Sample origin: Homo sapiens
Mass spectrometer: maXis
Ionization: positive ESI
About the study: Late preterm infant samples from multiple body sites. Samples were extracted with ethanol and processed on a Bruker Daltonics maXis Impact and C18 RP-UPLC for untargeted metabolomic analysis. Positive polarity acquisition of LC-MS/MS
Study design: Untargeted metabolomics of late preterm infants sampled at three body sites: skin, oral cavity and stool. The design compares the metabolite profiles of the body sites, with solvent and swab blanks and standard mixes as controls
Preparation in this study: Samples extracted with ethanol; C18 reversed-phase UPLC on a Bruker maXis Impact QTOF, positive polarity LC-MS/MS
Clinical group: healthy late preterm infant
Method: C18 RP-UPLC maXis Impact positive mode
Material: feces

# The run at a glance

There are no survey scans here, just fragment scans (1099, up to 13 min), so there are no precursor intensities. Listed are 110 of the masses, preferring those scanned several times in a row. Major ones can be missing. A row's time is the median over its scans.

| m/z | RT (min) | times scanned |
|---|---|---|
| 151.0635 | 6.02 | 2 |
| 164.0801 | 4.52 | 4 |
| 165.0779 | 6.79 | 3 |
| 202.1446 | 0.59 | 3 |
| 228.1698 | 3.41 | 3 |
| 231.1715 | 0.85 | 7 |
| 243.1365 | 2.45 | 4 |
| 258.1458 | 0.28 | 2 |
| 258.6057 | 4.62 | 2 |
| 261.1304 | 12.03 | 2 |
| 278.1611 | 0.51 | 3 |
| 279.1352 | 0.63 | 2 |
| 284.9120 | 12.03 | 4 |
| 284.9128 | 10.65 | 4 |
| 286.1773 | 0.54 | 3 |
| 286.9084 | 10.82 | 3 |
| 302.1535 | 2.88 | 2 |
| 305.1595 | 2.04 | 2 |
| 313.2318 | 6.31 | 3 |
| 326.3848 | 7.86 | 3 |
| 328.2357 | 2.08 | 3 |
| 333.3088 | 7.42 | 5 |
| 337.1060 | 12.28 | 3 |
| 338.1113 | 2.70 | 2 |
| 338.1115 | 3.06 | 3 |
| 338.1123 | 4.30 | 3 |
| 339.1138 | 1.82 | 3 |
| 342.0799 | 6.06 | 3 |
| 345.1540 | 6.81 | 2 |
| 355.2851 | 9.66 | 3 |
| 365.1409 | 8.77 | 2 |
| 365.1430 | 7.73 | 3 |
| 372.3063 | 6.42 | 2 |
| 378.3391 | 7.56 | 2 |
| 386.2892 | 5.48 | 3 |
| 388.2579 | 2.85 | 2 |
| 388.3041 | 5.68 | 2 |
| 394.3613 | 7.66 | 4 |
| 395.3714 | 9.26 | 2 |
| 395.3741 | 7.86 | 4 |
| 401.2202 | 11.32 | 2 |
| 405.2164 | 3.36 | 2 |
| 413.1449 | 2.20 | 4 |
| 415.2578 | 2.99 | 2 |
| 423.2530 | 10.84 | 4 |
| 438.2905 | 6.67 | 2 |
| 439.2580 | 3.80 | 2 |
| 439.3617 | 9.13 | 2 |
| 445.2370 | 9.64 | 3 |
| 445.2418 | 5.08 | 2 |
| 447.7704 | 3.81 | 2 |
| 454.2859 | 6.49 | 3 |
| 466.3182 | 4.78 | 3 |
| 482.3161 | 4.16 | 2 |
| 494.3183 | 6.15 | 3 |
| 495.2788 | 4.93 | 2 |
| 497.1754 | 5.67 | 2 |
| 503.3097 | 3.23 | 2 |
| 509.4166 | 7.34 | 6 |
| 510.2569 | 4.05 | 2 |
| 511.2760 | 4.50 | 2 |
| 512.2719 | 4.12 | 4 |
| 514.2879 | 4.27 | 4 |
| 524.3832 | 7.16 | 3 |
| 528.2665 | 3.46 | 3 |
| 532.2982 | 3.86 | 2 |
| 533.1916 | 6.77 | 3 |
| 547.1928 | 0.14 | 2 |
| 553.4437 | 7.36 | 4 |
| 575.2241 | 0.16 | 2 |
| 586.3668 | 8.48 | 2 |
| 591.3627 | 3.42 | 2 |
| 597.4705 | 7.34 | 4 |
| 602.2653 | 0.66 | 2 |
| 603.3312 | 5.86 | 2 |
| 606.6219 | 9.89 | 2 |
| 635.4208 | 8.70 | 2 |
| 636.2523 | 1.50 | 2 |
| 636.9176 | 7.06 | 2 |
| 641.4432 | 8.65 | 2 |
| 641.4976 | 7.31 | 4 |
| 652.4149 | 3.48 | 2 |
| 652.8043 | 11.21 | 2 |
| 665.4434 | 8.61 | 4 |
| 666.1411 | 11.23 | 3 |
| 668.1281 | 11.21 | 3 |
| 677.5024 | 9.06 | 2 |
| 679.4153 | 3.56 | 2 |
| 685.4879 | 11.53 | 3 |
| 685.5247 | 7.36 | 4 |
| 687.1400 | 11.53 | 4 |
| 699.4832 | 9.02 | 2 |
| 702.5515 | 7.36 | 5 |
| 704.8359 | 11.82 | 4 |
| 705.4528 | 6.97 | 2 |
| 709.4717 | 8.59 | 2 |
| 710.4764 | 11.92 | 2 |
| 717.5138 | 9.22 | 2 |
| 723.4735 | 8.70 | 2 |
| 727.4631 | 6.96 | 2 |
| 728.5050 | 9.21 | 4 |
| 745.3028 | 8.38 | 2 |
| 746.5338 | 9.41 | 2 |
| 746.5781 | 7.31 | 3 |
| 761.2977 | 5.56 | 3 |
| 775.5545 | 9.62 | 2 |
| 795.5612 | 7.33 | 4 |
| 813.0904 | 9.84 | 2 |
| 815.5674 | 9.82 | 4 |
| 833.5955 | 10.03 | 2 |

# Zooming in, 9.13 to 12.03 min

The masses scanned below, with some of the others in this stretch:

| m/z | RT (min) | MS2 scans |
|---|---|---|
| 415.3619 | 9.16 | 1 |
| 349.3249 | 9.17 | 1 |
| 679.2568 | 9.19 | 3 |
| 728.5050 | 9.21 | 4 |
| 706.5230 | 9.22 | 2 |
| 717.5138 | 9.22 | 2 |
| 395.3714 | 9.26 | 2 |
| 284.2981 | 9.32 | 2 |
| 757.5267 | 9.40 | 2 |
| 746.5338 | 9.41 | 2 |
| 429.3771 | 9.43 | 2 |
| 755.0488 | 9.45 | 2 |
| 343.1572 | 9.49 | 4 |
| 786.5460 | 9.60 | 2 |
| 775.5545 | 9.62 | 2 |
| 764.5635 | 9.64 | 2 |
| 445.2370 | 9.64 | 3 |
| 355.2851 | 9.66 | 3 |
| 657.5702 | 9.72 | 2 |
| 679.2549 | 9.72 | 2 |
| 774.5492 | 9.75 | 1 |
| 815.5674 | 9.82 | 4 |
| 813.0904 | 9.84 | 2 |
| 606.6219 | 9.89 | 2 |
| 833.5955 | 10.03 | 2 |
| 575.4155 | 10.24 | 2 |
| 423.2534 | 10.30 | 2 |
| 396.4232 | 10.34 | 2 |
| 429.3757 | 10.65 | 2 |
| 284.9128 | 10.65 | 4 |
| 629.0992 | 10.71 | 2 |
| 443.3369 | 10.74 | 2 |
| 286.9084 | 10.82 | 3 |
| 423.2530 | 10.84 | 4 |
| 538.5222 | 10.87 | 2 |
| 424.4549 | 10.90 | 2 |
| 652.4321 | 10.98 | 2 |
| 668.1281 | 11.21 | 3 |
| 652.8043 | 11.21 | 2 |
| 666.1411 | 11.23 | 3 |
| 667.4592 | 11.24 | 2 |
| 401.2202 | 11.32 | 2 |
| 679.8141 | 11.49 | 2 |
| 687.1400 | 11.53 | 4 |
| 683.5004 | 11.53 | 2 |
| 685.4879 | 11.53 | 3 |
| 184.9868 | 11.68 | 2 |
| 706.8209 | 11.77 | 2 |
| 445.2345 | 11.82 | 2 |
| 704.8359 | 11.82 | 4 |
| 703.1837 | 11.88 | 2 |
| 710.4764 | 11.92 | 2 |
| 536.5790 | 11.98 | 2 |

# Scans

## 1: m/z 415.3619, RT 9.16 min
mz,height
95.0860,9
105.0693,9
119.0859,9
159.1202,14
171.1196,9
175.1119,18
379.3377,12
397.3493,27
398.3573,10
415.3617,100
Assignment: Likely formula C28H46O2 ([M+H]+, ion C28H47O2+). (p = 0.81).
Chance of each structure for C28H46O2 [M+H]+: 8% CC(C)C(C)CCC(C)C1CCC2C3C(C=O)=C4CC(O)CCC4(C)C3CCC12C | 3% 7-Ketocampesterol, CC(C)C(C)CCC(C)C1CCC2C3C(=O)C=C4CC(O)CCC4(C)C3CCC12C | 89% not listed
Peaks: 95.0860: C7H11+ | 105.0693: C8H9+ | 119.0859: C9H11+ | 175.1119: C12H15O+ | 379.3377: C28H43+ loss of 2 H2O | 397.3493: C28H45O+ loss of H2O | 415.3617: precursor

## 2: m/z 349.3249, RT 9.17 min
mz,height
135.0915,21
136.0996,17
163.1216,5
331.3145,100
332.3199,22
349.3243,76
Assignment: Likely formula C22H40N2O ([M+H]+, ion C22H41N2O+). (p = 0.73).
Peaks: 135.0915: C8H11N2+ | 163.1216: C10H15N2+ | 331.3145: C22H39N2+ loss of H2O | 349.3243: precursor

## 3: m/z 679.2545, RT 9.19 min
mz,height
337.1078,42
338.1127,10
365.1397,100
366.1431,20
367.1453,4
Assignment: Tentative formulas, best first: C40H39O10+ 0.19. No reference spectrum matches.

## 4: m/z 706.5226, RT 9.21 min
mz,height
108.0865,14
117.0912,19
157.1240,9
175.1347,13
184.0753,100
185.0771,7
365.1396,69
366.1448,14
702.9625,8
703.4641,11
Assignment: By mass alone: 157.1240 C9H17O2+. No confident formula. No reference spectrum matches.

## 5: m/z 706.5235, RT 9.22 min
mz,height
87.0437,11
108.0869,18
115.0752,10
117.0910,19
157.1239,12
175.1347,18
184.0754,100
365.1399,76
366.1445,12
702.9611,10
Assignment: By mass alone: 157.1239 C9H17O2+, 87.0437 C4H7O2+. No confident formula. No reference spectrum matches.

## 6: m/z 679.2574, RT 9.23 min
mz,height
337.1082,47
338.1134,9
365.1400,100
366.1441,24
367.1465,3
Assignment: Tentative formulas, best first: C40H39O10+ 0.15. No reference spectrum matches.

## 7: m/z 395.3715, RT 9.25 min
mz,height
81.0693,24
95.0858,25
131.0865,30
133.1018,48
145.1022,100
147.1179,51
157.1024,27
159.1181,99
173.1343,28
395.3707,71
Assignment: Best ion formula, uncertain: C29H47+. (p = 0.88).
Chance of each structure: 19% Ikshusterol, CCC(CCC(C)C1CCC2C3C(O)C=C4CC(O)CCC4(C)C3CCC12C)C(C)C as [M+H-2H2O]+ | 4% Stigmast-4-ene-3,6-diol, CCC(CCC(C)C1CCC2C3CC(O)C4=CC(O)CCC4(C)C3CCC12C)C(C)C as [M+H-2H2O]+ | 4% CCC(CCC(C)C1CCC2C3C=CC4=CC=CCC4(C)C3CCC12C)C(C)C as [M+H]+ | 73% not listed
Peaks: 81.0693: C6H9+ | 95.0858: C7H11+ | 131.0865: C10H11+ | 133.1018: C10H13+ | 145.1022: C11H13+ | 147.1179: C11H15+ | 157.1024: C12H13+ | 159.1181: C12H15+ | 173.1343: C13H17+ | 395.3707: precursor

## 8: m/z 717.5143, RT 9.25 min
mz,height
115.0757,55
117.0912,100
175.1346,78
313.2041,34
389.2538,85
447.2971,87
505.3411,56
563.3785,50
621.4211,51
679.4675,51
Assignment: No confident formula. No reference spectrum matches.

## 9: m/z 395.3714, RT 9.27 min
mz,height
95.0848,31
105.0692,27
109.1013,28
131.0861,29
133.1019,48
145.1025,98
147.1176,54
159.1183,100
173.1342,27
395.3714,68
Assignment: Likely formula C29H50O2 ([M+H-2H2O]+, ion C29H47+). (p = 0.90).
Peaks: 95.0848: C7H11+ | 105.0692: C8H9+ | 109.1013: C8H13+ | 131.0861: C10H11+ | 133.1019: C10H13+ | 145.1025: C11H13+ | 147.1176: C11H15+ | 159.1183: C12H15+ | 173.1342: C13H17+ | 395.3714: precursor

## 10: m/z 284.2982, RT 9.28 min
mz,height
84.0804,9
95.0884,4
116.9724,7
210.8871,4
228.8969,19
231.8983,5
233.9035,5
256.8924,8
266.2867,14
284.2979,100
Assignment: Best ion formula, uncertain: C18H38NO+.

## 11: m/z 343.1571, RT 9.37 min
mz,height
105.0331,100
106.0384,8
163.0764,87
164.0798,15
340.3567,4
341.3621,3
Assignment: [M+H]+ of C20H22O5; best candidate, uncertain: Di(propylene glycol) dibenzoate, CC(COCC(C)OC(=O)c1ccccc1)OC(=O)c1ccccc1. (p = 0.61). Class: Benzene and substituted derivatives.
Chance of each structure for C20H22O5 [M+H]+: 61% Di(propylene glycol) dibenzoate, CC(COCC(C)OC(=O)c1ccccc1)OC(=O)c1ccccc1 | 11% 2-(2-benzoyloxypropoxy)propyl benzoate, CC(COC(=O)c1ccccc1)OCC(C)OC(=O)c1ccccc1 | 10% 3-(3-benzoyloxypropoxy)propyl benzoate, O=C(OCCCOCCCOC(=O)c1ccccc1)c1ccccc1 | 9% 2-(1-benzoyloxypropan-2-yloxy)propyl benzoate, CC(COC(=O)c1ccccc1)OC(C)COC(=O)c1ccccc1 | 9% not listed
Peaks: 105.0331: C7H5O+ | 163.0764: C10H11O2+

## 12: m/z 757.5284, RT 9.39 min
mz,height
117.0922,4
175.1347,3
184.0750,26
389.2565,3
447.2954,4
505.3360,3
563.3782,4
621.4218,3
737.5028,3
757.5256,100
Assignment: Best ion formula, uncertain: C42H75N2NaO6P+. This ion alone may not settle the call. (p = 0.84).
Peaks: 117.0922: C6H13O2+ | 757.5256: precursor

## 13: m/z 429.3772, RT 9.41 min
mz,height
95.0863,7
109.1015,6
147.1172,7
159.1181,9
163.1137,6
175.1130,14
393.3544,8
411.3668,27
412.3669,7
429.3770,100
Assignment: Tentatively CCC(CCC(C)C1CCC2C3C(=O)C=C4CC(O)CCC4(C)C3CCC12C)C(C)C or a related isomer (C29H48O2, [M+H]+). (p = 0.51).
Chance of each structure for C29H48O2 [M+H]+: 24% CCC(CCC(C)C1CCC2C3C(=O)C=C4CC(O)CCC4(C)C3CCC12C)C(C)C | 10% 6alpha-hydroxystigmast-4-en-3-one, CCC(CCC(C)C1CCC2C3CC(O)C4=CC(=O)CCC4(C)C3CCC12C)C(C)C | 5% CCC(CCC(C)C1CCC2C3C(C=O)=C4CC(O)CCC4(C)C3CCC12C)C(C)C | 61% not listed
Peaks: 95.0863: C7H11+ | 109.1015: C8H13+ | 147.1172: C11H15+ | 159.1181: C12H15+ | 175.1130: C12H15O+ | 393.3544: C29H45+ loss of 2 H2O | 411.3668: C29H47O+ loss of H2O | 429.3770: precursor

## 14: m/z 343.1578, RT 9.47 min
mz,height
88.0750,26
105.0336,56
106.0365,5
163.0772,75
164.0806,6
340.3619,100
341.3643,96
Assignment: Ion formula C20H23O5+; adduct and structure open. Some main peaks are unassigned, so the spectrum may be mixed.

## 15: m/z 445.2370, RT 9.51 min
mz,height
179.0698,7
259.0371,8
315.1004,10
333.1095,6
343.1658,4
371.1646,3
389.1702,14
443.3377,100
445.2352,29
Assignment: Best ion formula, uncertain: C20H39NaO7P+. A better scan would help confirm this. Some main peaks are unassigned, so the spectrum may be mixed.

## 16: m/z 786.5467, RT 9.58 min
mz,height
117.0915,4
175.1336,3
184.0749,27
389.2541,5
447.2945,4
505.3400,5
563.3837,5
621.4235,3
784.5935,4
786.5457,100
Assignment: Best ion formula, uncertain: C44H78NNaO7P+. This ion alone may not settle the call. (p = 0.78).
Peaks: 117.0915: C6H13O2+ | 175.1336: C9H19O3+ | 786.5457: precursor

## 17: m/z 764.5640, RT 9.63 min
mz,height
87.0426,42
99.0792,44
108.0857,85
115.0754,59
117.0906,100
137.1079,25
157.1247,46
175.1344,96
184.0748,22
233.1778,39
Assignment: Tentatively the lipid PC O-36:6 (C44H78NO7P, [M+H]+). A better scan would help confirm this. (p = 0.70).
Peaks: 87.0426: C4H7O2+ | 99.0792: C6H11O+ | 115.0754: C6H11O2+ | 117.0906: C6H13O2+ | 175.1344: C9H19O3+

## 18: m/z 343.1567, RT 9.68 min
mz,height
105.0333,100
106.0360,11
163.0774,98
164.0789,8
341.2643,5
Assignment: [M+H]+ of C20H22O5: Di(propylene glycol) dibenzoate, CC(COCC(C)OC(=O)c1ccccc1)OC(=O)c1ccccc1, or an isomer much like it. Some main peaks are unassigned, so the spectrum may be mixed.

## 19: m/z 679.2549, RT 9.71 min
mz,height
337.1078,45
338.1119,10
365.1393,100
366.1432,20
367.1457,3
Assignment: Tentative formulas, best first: C40H39O10+ 0.17. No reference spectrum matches.

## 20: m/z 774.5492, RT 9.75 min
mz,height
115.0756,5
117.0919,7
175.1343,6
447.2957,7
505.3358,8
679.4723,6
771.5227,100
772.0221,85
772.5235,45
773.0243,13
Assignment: Best ion formula, uncertain: C43H78NNaO7P+. This ion alone may not settle the call.

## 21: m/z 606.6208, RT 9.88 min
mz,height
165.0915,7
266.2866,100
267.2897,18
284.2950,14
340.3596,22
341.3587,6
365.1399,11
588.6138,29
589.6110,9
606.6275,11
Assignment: Likely formula C40H79NO2 ([M+H]+, ion C40H80NO2+). (p = 0.88).
Peaks: 266.2866: C18H36N+ | 284.2950: C18H38NO+ | 340.3596: C22H46NO+ | 588.6138: C40H78NO+ loss of H2O

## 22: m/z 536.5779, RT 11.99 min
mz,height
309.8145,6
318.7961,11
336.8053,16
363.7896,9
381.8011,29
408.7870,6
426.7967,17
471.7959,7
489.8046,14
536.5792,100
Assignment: Reads as inorganic or metal-containing ion. (p = 0.80)

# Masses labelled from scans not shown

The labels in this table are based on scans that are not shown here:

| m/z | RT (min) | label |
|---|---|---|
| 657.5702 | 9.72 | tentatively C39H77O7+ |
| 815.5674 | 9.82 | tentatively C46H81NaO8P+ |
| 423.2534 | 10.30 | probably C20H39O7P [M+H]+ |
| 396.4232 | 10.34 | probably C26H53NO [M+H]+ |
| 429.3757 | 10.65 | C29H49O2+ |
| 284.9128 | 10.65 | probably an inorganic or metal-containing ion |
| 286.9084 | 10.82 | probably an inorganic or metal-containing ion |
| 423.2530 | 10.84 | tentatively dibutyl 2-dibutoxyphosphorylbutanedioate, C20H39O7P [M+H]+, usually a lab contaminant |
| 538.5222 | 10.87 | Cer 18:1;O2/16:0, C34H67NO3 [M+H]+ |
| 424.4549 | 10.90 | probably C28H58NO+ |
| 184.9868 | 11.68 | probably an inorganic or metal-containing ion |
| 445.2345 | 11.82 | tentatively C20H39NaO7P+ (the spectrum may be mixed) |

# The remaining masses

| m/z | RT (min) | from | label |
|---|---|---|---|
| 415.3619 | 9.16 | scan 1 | probably C28H46O2 [M+H]+ |
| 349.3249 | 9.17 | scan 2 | probably C22H40N2O [M+H]+ |
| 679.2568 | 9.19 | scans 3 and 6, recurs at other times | not assigned (perhaps background, or a peak's tail) |
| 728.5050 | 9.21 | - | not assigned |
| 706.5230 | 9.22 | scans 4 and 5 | not assigned |
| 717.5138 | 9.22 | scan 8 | not assigned |
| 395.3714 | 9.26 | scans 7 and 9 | probably C29H50O2 [M+H-2H2O]+ |
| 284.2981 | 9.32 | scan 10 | tentatively C18H38NO+ |
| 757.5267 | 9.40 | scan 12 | tentatively C42H75N2NaO6P+ |
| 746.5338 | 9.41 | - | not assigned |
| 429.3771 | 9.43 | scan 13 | tentatively CCC(CCC(C)C1CCC2C3C(=O)C=C4CC(O)CCC4(C)C3CCC12C)C(C)C or an isomer, C29H48O2 [M+H]+ |
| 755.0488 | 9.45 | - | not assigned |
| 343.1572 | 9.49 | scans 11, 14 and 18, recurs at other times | likely Di(propylene glycol) dibenzoate or an isomer, C20H22O5 [M+H]+ (the spectrum may be mixed), usually a lab contaminant (perhaps background, or a peak's tail) |
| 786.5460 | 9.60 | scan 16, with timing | probably [M+Na]+ of the molecule that gives 764.5635 (tentatively PC O-36:6) |
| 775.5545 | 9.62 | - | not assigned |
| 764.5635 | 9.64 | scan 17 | tentatively PC O-36:6, C44H78NO7P [M+H]+ |
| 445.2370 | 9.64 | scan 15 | tentatively C20H39NaO7P+ (the spectrum may be mixed) |
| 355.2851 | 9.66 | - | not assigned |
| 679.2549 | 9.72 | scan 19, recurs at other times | not assigned (perhaps background, or a peak's tail) |
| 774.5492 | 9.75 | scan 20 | tentatively C43H78NNaO7P+ |
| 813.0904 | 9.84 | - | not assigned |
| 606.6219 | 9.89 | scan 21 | probably C40H79NO2 [M+H]+ |
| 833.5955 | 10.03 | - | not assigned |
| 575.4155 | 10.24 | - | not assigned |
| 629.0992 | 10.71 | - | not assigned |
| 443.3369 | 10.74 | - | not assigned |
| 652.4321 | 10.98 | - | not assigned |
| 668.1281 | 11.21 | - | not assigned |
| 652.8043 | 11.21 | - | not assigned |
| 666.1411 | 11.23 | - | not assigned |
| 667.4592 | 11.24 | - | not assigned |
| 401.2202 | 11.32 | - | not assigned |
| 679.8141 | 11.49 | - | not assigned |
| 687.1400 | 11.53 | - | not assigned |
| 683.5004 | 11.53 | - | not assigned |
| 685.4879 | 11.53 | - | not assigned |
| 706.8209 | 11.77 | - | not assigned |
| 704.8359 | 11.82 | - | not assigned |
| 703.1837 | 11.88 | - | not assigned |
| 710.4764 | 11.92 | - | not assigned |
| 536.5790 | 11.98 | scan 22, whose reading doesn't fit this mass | not assigned |

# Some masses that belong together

- At 9.64 min, 2 masses probably come from one molecule, tentatively PC O-36:6 (C44H78NO7P): 764.5635 [M+H]+ and 786.5460 [M+Na]+.